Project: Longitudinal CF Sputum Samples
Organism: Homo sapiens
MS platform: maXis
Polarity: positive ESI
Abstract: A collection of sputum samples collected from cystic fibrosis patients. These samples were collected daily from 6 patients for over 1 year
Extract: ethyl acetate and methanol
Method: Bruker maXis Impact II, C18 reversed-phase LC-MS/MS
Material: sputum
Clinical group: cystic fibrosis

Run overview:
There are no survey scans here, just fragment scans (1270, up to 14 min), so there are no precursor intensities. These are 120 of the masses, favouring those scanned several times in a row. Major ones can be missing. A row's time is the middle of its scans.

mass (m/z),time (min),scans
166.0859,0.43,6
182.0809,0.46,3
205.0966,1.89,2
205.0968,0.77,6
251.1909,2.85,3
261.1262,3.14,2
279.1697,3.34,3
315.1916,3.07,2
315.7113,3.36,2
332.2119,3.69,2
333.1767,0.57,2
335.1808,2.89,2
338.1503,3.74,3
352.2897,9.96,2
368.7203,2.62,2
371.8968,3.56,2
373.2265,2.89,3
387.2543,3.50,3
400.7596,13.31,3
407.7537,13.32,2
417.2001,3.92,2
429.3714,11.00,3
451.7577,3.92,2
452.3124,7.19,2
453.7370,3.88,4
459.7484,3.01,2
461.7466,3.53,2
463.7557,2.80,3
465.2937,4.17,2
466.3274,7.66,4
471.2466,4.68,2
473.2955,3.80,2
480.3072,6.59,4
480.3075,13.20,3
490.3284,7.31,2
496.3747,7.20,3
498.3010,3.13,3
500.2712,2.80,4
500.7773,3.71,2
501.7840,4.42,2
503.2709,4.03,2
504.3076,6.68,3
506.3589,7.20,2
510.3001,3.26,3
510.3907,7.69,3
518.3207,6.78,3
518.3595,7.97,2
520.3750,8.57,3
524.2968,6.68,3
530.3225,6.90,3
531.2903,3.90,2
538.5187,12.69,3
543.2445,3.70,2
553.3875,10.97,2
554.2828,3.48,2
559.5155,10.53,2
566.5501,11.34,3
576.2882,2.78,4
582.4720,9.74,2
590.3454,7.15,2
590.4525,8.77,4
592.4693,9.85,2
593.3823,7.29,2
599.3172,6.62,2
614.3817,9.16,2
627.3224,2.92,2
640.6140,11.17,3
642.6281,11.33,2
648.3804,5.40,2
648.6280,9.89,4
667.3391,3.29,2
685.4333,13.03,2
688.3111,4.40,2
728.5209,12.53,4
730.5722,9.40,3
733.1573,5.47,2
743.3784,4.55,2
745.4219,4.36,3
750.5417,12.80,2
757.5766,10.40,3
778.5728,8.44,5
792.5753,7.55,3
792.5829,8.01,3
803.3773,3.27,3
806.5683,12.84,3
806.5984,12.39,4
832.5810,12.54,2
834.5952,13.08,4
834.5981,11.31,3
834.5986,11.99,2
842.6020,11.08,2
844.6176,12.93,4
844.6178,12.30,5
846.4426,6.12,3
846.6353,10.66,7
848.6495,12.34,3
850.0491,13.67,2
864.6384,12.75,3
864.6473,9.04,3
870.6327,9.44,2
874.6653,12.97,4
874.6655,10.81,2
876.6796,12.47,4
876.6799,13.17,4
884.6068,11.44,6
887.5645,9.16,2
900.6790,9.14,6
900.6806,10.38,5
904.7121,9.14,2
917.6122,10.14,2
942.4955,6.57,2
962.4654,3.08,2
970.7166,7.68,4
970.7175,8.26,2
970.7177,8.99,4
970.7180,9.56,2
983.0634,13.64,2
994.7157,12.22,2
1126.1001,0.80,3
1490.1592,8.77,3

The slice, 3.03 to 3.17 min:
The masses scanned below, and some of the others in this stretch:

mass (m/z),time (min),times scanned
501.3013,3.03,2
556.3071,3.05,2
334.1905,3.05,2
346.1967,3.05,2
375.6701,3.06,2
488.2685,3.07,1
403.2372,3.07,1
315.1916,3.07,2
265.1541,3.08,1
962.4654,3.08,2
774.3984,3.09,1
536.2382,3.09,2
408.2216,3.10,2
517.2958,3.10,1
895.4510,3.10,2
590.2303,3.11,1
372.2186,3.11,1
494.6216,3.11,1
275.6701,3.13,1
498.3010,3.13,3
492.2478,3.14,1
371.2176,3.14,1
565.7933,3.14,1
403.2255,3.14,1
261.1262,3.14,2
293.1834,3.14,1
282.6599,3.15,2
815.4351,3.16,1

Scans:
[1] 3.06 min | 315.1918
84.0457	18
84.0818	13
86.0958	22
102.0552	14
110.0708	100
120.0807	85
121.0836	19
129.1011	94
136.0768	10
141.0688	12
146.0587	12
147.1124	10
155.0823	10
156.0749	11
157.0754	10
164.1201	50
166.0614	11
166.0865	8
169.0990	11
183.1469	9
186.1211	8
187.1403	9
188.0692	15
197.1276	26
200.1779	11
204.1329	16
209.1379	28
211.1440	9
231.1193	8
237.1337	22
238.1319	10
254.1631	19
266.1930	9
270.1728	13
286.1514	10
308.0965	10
Tentative composition C15H27N2O5+. This scan alone may not settle the call. Confidence 0.70.

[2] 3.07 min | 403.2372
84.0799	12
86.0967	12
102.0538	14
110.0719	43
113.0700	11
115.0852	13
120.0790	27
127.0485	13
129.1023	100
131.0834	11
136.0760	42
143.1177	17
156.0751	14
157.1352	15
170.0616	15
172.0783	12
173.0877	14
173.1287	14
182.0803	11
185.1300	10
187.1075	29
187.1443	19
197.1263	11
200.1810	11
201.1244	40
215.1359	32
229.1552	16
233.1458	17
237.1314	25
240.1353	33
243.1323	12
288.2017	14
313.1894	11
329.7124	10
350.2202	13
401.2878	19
By mass alone: 143.1177 C7H15N2O+, 129.1023 C6H13N2O+, 113.0700 C5H9N2O+, 86.0967 C5H12N+, 84.0799 C5H10N+.

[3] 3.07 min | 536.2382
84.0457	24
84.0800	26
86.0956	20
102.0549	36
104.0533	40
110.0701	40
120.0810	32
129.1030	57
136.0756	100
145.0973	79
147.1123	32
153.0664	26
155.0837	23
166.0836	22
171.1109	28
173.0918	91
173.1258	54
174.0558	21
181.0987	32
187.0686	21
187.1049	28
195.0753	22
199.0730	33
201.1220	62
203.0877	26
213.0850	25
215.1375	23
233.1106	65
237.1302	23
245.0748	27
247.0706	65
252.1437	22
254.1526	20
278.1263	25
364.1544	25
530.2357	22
By mass alone: 173.0918 C7H13N2O3+, 145.0973 C6H13N2O2+, 136.0756 C8H10NO+, 120.0810 C8H10N+, 102.0549 C4H8NO2+. Possible markers: 136.0756 (tyrosine immonium), 120.0810 (phenylalanine immonium).

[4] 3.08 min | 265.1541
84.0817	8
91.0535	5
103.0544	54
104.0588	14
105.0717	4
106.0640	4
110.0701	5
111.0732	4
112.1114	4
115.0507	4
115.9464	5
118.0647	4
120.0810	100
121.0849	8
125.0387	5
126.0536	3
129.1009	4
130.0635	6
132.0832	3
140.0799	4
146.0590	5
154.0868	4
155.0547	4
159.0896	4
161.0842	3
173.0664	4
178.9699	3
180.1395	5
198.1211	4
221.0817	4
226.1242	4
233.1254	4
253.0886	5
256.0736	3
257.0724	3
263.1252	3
Peaks explained: 120.0810 C8H10N+, 103.0544 C8H7+, 91.0535 C7H7+. Tentatively Phenylalanylvaline, CC(C)C(NC(=O)C(N)Cc1ccccc1)C(=O)O or a related isomer (C14H20N2O3, [M+H]+). Confidence 0.60. Class: Carboxylic acids and derivatives.

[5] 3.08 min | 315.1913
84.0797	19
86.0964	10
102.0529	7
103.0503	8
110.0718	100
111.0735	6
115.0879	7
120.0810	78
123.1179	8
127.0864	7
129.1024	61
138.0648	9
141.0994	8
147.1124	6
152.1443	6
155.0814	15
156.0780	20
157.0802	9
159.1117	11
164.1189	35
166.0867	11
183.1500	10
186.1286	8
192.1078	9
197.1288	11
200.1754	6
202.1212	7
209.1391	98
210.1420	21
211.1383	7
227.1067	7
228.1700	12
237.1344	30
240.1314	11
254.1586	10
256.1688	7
Tentative composition C15H27N2O5+. This scan alone may not settle the call. Confidence 0.71.

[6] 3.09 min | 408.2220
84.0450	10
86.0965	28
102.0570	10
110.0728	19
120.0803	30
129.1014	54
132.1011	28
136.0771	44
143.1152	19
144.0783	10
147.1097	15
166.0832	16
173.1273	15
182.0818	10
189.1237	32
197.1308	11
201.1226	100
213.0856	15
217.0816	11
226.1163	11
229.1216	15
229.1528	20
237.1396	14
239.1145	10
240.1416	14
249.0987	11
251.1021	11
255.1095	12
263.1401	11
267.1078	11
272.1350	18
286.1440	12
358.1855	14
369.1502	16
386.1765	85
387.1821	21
By mass alone: 120.0803 C8H10N+, 86.0965 C5H12N+. Possible markers: 120.0803 (phenylalanine immonium), 86.0965 (leucine or isoleucine immonium).

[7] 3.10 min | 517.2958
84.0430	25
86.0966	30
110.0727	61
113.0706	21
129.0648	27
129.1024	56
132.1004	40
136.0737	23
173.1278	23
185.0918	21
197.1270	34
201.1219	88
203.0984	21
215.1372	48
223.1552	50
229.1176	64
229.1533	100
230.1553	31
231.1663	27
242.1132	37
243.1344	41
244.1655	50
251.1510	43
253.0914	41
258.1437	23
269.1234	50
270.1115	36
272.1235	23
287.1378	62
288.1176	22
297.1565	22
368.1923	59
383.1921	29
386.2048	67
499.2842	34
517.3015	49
Losses from the precursor: H2O to 499.2842. Ion C22H41N6O8+, likely [M+H]+ of C22H40N6O8; structure open. This scan alone may not settle the call. Confidence 0.78.

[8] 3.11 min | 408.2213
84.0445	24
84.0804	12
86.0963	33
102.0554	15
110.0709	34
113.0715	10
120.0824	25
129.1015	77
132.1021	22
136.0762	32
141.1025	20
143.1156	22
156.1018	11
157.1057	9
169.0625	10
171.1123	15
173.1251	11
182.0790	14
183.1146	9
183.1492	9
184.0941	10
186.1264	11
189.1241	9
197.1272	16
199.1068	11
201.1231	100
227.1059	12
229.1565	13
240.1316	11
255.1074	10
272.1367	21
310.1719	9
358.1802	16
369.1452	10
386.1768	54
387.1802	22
By mass alone: 141.1025 C7H13N2O+, 132.1021 C6H14NO2+, 110.0709 C5H8N3+, 86.0963 C5H12N+, 84.0445 C4H6NO+. Possible markers: 110.0709 (histidine immonium), 86.0963 (leucine or isoleucine immonium), 84.0445 (glutamate or glutamine fragment).

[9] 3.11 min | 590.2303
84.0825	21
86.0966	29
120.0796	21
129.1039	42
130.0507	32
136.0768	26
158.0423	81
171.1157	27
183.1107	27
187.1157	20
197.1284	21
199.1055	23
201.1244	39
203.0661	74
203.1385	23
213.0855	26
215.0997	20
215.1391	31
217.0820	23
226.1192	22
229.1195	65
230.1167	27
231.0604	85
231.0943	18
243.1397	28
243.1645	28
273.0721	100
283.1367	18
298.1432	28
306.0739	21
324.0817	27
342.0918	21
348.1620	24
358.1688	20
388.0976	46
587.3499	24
By mass alone: 171.1157 C13H15+, 86.0966 C5H12N+. Possible markers: 86.0966 (leucine or isoleucine immonium).

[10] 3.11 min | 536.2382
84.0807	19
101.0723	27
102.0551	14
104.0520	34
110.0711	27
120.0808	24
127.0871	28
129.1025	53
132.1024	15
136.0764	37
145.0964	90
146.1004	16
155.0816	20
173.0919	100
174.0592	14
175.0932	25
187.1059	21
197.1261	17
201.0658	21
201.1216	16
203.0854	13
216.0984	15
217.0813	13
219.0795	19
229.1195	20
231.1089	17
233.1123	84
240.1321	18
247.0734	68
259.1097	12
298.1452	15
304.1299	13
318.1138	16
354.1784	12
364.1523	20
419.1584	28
Tentative composition C21H38N5O9S+. Confidence 0.50.

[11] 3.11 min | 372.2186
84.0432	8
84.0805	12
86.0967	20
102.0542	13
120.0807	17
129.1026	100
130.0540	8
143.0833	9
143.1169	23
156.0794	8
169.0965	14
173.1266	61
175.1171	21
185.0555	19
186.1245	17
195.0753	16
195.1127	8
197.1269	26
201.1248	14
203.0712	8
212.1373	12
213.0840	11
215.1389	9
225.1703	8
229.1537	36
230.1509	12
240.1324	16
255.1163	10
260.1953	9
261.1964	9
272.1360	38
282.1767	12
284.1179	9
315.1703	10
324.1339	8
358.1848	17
By mass alone: 169.0965 C8H13N2O2+, 129.1026 C6H13N2O+, 120.0807 C8H10N+, 102.0542 C4H8NO2+, 86.0967 C5H12N+. Possible markers: 120.0807 (phenylalanine immonium), 86.0967 (leucine or isoleucine immonium).

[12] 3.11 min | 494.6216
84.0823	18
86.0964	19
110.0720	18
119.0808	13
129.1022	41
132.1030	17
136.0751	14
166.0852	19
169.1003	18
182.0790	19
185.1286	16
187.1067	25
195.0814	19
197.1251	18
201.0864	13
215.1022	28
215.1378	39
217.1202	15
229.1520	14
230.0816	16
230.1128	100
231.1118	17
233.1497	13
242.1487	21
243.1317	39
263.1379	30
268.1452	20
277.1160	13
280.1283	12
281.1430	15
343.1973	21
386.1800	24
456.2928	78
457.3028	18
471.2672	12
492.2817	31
By mass alone: 169.1003 C13H13+, 136.0751 C8H10NO+, 129.1022 C6H13N2O+, 119.0808 C4H11N2O2+, 86.0964 C5H12N+. Possible markers: 86.0964 (leucine or isoleucine immonium).

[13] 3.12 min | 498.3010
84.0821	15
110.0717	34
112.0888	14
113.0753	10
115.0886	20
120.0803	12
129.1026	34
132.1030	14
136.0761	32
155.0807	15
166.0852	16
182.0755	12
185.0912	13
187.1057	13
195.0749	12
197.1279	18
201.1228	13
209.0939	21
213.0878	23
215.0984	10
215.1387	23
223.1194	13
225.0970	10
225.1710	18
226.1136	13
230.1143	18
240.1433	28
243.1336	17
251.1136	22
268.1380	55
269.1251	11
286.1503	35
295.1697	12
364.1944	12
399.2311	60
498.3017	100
Ion C22H40N7O6+, likely [M+H]+ of C22H39N7O6; structure open. This scan alone may not settle the call. Confidence 0.84.
Possible structures for C22H39N7O6 [M+H]+ (probability): CC(C)CC(NC(=O)C(CCCNC(=N)N)NC(=O)C1CCC(=O)N1)C(=O)NC(C(=O)O)C(C)C (in silico), p=0.10 | CCC(C)C(NC(=O)C(CCCNC(=N)N)NC(=O)C1CCC(=O)N1)C(=O)NC(C(=O)O)C(C)C (in silico), p=0.04 | something else, p=0.86

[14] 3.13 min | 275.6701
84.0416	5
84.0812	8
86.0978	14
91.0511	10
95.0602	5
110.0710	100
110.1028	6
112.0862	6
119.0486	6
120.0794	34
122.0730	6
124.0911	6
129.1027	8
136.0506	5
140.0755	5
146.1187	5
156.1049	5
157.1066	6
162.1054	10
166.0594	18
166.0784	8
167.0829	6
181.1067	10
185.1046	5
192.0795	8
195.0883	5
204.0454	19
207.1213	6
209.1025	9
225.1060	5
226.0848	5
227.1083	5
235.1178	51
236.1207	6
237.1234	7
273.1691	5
Unassigned.

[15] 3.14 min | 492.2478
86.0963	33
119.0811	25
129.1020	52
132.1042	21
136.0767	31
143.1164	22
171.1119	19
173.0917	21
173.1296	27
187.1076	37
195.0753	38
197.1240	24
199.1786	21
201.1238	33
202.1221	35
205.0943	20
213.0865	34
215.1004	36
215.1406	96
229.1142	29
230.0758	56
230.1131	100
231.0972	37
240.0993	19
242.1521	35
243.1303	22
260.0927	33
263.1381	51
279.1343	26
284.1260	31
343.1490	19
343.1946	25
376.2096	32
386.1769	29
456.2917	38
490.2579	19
By mass alone: 173.0917 C7H13N2O3+, 129.1020 C6H13N2O+, 119.0811 C4H11N2O2+, 86.0963 C5H12N+. Possible markers: 86.0963 (leucine or isoleucine immonium).

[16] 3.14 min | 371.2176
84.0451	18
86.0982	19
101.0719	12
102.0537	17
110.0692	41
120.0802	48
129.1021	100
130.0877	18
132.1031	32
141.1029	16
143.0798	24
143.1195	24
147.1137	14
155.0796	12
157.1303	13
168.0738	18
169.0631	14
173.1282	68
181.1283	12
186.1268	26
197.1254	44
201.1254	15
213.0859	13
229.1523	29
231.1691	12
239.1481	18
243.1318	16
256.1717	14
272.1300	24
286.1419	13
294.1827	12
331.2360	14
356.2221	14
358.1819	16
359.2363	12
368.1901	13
By mass alone: 173.1282 C8H17N2O2+, 129.1021 C6H13N2O+, 120.0802 C8H10N+. Possible markers: 120.0802 (phenylalanine immonium).

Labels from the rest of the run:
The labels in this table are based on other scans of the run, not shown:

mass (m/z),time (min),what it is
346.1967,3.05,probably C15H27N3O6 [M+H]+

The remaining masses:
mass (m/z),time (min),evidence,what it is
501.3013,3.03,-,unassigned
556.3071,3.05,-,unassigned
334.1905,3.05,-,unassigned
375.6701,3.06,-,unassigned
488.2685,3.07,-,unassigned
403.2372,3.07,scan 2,unassigned
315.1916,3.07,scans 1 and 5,tentatively C15H27N2O5+
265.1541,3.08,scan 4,"tentatively Phenylalanylvaline or an isomer, C14H20N2O3 [M+H]+"
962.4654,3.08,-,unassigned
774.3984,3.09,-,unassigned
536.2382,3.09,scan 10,tentatively C21H38N5O9S+
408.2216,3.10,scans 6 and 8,unassigned
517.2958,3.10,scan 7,probably C22H40N6O8 [M+H]+
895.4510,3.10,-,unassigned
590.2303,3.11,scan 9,unassigned
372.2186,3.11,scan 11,unassigned
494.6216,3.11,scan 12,unassigned
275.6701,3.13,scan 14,unassigned
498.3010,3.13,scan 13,probably C22H39N7O6 [M+H]+
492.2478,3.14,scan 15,unassigned
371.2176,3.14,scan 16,unassigned
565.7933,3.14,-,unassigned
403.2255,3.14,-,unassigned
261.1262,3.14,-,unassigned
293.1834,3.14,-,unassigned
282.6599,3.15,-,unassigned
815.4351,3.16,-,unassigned